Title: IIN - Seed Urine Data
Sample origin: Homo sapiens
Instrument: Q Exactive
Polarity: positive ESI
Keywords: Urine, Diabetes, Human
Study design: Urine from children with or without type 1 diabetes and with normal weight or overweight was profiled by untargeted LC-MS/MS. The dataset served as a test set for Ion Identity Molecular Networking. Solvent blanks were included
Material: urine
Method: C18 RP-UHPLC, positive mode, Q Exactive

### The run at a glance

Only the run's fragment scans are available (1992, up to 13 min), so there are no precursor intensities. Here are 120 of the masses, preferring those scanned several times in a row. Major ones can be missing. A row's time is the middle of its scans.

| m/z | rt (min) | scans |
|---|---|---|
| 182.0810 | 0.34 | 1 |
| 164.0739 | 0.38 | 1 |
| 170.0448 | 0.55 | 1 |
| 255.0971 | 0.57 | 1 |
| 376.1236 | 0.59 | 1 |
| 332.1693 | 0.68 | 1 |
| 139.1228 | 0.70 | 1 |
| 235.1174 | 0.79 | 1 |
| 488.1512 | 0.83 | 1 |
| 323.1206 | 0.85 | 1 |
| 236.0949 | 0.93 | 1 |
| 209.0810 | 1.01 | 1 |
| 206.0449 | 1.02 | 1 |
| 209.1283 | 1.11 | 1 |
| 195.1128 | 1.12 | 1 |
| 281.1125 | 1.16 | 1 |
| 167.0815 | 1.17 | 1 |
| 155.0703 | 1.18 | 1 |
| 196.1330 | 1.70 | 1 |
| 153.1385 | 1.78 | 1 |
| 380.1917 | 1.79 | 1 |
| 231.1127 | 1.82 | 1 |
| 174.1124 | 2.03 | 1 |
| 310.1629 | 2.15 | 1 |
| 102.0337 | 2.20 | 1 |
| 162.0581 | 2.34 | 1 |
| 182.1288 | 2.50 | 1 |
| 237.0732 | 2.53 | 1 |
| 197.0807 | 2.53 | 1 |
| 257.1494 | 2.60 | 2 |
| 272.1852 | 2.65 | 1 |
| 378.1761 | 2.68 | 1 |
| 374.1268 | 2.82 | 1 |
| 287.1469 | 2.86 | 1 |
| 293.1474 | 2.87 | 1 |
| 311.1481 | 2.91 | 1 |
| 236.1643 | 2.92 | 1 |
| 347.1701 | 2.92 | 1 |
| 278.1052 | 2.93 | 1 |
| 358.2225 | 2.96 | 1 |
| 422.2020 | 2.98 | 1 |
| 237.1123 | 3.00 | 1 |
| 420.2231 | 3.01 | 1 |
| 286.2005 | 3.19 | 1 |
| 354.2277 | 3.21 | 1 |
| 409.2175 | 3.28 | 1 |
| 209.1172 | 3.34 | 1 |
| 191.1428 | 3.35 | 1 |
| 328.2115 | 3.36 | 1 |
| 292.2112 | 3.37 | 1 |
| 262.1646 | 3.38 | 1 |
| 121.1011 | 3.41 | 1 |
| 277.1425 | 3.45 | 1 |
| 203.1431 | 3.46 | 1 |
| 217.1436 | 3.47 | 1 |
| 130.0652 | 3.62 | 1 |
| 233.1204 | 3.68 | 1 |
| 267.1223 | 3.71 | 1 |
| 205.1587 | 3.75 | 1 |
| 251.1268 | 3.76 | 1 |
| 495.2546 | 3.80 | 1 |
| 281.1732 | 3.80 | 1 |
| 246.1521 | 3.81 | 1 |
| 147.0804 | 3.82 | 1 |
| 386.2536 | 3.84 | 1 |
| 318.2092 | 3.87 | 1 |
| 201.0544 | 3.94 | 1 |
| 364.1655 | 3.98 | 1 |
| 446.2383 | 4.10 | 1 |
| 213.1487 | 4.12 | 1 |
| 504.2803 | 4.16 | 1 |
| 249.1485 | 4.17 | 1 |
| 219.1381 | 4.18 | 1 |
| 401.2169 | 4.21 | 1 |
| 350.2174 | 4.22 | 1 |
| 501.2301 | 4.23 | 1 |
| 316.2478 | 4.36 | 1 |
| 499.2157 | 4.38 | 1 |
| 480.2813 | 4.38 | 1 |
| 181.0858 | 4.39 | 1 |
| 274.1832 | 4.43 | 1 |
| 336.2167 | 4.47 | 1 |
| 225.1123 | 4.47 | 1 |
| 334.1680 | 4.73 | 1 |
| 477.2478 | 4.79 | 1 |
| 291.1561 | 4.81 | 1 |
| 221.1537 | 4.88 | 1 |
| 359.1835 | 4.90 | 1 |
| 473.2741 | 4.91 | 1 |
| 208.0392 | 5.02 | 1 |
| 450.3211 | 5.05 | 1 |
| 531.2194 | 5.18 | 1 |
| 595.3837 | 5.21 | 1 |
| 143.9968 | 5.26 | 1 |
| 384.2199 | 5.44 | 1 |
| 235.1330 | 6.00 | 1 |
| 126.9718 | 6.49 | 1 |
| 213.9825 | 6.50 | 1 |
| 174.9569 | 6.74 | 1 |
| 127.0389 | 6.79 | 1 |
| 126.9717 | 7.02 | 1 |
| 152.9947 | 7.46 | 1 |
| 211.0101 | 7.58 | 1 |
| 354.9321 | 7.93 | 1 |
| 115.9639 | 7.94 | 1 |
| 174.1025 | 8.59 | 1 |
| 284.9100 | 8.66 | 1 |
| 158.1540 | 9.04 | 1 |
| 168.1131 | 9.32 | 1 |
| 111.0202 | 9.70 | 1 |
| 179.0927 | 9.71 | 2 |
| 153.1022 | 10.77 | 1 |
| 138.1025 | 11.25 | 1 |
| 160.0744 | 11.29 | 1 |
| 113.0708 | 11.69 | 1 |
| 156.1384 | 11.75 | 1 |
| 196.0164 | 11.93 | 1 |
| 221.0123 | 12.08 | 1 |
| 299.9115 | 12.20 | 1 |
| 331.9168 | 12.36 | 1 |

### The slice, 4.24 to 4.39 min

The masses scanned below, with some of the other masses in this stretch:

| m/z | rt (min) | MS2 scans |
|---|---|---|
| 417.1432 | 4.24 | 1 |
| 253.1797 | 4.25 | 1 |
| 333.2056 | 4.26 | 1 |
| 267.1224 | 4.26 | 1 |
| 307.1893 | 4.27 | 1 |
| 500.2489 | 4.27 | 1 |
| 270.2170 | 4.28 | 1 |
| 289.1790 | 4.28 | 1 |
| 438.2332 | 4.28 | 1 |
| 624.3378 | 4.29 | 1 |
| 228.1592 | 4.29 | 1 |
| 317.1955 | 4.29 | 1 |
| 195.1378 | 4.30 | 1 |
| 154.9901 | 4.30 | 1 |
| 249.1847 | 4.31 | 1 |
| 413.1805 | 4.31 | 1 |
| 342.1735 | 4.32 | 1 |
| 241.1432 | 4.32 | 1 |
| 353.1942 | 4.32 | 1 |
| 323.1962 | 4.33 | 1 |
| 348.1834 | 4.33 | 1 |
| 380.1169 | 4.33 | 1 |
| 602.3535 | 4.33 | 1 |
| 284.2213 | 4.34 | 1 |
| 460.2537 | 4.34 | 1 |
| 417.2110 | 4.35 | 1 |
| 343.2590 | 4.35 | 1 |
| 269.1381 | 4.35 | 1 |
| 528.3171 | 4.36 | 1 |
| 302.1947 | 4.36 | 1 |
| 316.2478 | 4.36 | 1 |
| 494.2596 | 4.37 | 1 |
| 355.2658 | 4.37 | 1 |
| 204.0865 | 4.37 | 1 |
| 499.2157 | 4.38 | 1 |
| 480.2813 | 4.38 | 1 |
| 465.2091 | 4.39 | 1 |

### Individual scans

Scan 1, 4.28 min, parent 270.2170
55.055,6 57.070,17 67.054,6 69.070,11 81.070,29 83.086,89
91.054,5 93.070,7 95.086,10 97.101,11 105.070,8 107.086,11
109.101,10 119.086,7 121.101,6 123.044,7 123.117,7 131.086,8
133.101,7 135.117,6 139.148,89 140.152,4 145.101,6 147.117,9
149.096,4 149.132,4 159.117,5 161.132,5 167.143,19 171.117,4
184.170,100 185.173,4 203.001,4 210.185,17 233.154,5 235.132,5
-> Tentative formulas, best first: C14H28N3O2+, score 0.59. If right, neutral C14H27N3O2, [M+H]+. If C14H28N3O2+: assigned ions: 184.170 C11H22NO+, 83.086 C6H11+.

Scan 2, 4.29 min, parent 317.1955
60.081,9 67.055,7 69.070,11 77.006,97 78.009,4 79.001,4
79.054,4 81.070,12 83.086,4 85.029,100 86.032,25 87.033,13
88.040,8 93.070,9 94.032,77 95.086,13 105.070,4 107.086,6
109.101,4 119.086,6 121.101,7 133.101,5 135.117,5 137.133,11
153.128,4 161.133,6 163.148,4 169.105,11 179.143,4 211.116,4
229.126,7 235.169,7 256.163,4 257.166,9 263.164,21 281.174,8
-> The ion is C16H29O6+. A better scan would help confirm this. Much of the strong signal is not assigned to this ion.

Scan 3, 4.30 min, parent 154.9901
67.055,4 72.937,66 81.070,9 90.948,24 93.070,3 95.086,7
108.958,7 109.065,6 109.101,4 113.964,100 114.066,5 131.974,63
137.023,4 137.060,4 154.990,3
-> Likely inorganic or metal-containing ion. Confidence 0.80.

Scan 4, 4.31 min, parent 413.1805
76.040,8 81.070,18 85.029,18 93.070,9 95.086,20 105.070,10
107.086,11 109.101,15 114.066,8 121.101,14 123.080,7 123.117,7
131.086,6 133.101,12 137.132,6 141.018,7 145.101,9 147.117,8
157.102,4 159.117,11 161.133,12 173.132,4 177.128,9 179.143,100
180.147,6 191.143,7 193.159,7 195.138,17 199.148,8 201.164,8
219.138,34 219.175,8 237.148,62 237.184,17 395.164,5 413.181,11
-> Tentative composition C20H29O9+. Another ion of the same compound would help confirm this. Confidence 0.75.

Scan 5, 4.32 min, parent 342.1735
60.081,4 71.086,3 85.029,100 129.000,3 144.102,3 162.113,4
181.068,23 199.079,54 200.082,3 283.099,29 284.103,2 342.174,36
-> Tentative composition C17H28NO4S+. A better scan would help confirm this. Confidence 0.87.

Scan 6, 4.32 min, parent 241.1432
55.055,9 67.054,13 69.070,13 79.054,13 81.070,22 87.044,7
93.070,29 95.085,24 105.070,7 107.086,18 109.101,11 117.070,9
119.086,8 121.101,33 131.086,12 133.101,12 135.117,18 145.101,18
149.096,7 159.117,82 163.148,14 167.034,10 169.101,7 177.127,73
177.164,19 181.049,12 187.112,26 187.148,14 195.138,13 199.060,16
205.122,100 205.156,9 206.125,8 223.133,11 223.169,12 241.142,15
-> The ion is C13H21O4+. Confidence 1.00.

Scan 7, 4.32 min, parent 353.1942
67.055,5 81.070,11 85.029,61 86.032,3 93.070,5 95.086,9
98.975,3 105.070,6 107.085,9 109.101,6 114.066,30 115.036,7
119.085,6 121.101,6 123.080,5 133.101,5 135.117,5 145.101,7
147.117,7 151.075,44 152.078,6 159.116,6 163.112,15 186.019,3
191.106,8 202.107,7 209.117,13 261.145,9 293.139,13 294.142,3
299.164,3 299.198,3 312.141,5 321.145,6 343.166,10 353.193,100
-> Tentative composition C17H30NaO6+. Another ion of the same compound would help confirm this. Confidence 0.71.

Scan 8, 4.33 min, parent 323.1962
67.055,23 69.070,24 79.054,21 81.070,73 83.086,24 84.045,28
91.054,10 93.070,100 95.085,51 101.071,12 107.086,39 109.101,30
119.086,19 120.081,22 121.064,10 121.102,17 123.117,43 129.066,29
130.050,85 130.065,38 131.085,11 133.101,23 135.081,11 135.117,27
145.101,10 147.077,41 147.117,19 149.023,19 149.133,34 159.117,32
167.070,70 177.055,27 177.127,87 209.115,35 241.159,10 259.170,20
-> Fragment formulas: 177.127 C12H17O+, 93.070 C7H9+. C17H27N2O4+; most likely C17H26N2O4 as [M+H]+. No structure assigned. Confidence 0.76. Class: Carboxylic acids and derivatives.

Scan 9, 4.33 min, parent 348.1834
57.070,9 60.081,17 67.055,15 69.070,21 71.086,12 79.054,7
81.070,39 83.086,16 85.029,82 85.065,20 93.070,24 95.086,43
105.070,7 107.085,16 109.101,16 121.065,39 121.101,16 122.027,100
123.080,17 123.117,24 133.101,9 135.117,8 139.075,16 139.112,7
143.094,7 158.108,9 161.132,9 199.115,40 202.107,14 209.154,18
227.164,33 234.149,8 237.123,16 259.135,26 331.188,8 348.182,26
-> Peaks explained: 122.027 C3H8NO2S+, 85.029 C4H5O2+. C16H30NO5S+; most likely C16H29NO5S as [M+H]+. No structure assigned. Confidence 0.84.

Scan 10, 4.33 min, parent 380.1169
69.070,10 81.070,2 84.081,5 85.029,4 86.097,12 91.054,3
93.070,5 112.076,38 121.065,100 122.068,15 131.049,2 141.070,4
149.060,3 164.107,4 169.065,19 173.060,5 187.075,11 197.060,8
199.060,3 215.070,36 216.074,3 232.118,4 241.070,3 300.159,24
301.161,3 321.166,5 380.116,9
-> Assigned product ions: 300.159 C18H22NO3+, 215.070 C13H11O3+, 121.065 C8H9O+, 112.076 C6H10NO+. Tentative composition C18H22NO6S+. Confidence 0.72.
Structure candidates for C18H21NO6S [M+H]+, most likely first:
  O=C(C=CC=CC=Cc1ccc(OS(=O)(=O)O)c(O)c1)N1CCCCC1 (in silico) 5%
  O=C(C=CC=CC=Cc1ccc(O)c(OS(=O)(=O)O)c1)N1CCCCC1 (in silico) 5%
  other 90%

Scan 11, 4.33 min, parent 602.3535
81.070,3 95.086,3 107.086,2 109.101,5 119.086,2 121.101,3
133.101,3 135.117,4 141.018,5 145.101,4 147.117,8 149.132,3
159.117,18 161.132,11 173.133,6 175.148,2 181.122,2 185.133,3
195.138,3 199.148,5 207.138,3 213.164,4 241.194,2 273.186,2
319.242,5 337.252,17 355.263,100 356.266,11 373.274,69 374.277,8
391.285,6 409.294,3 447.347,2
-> Fragment formulas: 373.274 C24H37O3+, 161.132 C12H17+, 159.117 C12H15+. The ion is C30H52NO11+.

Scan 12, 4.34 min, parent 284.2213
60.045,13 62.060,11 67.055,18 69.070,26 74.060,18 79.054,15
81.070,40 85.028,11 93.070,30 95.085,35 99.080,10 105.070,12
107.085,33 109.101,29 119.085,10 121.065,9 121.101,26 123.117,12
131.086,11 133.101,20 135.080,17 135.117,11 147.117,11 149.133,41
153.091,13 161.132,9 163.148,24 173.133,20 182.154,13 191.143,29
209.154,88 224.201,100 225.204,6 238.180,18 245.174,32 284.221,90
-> Tentative formulas, best first: C16H30NO3+, score 0.82. Losses from the precursor: C2H6O to 238.180, C2H4O2 to 224.201. Small ions: 149.133 C11H17+, 107.085 C8H11+, 95.085 C7H11+, 93.070 C7H9+, 81.070 C6H9+.

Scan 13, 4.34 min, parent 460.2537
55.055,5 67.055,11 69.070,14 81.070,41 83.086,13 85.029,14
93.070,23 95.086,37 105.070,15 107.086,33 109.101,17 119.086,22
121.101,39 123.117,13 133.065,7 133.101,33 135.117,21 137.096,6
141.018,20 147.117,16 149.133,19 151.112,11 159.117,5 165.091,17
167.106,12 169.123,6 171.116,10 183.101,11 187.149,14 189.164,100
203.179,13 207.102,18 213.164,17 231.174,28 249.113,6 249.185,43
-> Assigned ions: 249.185 C16H25O2+, 189.164 C14H21+, 121.101 C9H13+, 107.086 C8H11+, 95.086 C7H11+, 81.070 C6H9+. C22H38NO9+; most likely C22H34O9 as [M+NH4]+. No structure assigned. Confidence 0.98.

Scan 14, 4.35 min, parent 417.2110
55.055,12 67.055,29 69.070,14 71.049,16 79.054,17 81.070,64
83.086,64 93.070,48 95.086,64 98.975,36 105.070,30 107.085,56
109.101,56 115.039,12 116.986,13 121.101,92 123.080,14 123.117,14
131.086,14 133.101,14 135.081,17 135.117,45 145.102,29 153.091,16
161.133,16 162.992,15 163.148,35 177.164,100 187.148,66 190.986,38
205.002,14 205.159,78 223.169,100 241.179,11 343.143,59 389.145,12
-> Assigned ions: 223.169 C14H23O2+, 205.159 C14H21O+, 187.148 C14H19+, 177.164 C13H21+, 121.101 C9H13+, 95.086 C7H11+. Tentative composition C20H33O9+. Confidence 0.63.

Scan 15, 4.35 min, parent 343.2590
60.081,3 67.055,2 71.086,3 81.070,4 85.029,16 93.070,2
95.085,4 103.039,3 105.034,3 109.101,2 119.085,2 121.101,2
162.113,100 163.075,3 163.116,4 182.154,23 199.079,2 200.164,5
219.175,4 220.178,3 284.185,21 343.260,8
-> Peaks explained: 284.185 C15H26NO4+, 182.154 C11H20NO+, 162.113 C7H16NO3+, 85.029 C4H5O2+. Tentative composition C18H35N2O4+. Confidence 0.51.

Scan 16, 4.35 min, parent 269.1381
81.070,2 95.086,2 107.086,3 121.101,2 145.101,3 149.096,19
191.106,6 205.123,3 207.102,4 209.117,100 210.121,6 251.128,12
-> Peaks explained: 251.128 C14H19O4+, 209.117 C12H17O3+, 149.096 C10H13O+. C14H21O5+; most likely C14H20O5 as [M+H]+. No structure assigned. Confidence 0.94.
Structure candidates for C14H20O5 [M+H]+, most likely first:
  3,4-dimethyl-5-carboxyethyl-2-furanpentanoic acid, Cc1c(CCCCC(=O)O)oc(CCC(=O)O)c1C 45%
  CCCCCc1oc(CCC(=O)O)c(C(=O)O)c1C 21%
  2-[3-(carboxymethyl)-5-hydroxy-1-adamantyl]acetic acid, O=C(O)CC12CC3CC(O)(C1)CC(CC(=O)O)(C3)C2 4%
  CC1CCC2CC(=O)OC3OC4(C)CCC1C23OO4 3%
  other 27%

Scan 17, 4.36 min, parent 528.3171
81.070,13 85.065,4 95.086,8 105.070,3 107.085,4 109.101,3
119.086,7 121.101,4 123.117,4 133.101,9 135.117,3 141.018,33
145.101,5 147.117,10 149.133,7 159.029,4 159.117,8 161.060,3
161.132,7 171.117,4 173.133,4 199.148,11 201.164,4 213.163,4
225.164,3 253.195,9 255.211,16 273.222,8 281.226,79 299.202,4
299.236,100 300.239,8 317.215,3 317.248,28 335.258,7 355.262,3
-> Fragments: 317.248 C21H33O2+, 299.236 C21H31O+, 281.226 C21H29+, 141.018 C6H5O4+. C27H46NO9+; most likely C27H42O9 as [M+NH4]+. No structure assigned. Confidence 0.99. Class: Steroids and steroid derivatives.

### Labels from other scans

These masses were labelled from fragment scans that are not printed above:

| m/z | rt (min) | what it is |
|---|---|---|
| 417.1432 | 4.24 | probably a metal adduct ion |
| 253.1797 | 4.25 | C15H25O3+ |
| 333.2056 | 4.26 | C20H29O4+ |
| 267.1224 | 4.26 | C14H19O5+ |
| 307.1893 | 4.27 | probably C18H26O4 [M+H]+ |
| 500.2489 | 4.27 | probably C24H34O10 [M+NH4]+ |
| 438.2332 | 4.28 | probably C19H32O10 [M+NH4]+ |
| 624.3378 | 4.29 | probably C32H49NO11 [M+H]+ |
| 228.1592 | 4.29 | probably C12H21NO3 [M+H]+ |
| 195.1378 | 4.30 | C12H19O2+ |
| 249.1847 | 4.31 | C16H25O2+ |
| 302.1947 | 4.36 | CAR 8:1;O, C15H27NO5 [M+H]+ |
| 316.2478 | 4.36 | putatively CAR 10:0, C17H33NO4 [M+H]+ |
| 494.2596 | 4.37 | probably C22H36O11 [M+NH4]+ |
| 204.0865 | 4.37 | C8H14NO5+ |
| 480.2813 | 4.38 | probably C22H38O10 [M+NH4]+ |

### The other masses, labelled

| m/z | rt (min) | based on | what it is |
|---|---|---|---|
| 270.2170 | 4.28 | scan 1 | unassigned |
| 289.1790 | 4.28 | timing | probably [M+H-H2O]+ of the molecule that gives 307.1893 (C18H26O4) |
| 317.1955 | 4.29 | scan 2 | probably C16H29O6+ (the spectrum may be mixed) |
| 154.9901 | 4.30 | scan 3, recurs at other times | probably an inorganic or metal-containing ion (perhaps background, or a peak's tail) |
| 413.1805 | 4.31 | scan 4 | tentatively C20H29O9+ |
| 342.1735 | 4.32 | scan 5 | tentatively C17H28NO4S+ |
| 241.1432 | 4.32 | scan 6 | C13H21O4+ |
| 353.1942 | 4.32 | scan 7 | tentatively C17H30NaO6+ |
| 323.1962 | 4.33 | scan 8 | probably C17H26N2O4 [M+H]+ |
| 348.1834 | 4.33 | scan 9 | probably C16H29NO5S [M+H]+ |
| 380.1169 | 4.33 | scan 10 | tentatively C18H22NO6S+ |
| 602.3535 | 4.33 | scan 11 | probably C30H52NO11+ |
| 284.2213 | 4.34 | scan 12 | unassigned |
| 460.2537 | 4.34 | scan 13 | probably C22H34O9 [M+NH4]+ |
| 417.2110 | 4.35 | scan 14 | tentatively C20H33O9+ |
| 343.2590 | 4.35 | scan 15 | tentatively C18H35N2O4+ |
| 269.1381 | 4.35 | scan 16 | probably C14H20O5 [M+H]+ |
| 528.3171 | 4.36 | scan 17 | probably C27H42O9 [M+NH4]+ |
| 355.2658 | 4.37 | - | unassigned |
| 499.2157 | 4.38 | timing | probably [M+Na]+ of the molecule that gives 494.2596 (C22H36O11) |
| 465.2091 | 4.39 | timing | probably [M+Na]+ of the molecule that gives 460.2537 (C22H34O9) |

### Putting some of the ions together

- At 4.27 min, 2 masses probably come from one molecule, C18H26O4: 307.1893 [M+H]+ and 289.1790 [M+H-H2O]+.
- At 4.34 min, 2 masses probably come from one molecule, C22H34O9: 460.2537 [M+NH4]+ and 465.2091 [M+Na]+.
- At 4.37 min, 2 masses probably come from one molecule, C22H36O11: 494.2596 [M+NH4]+ and 499.2157 [M+Na]+.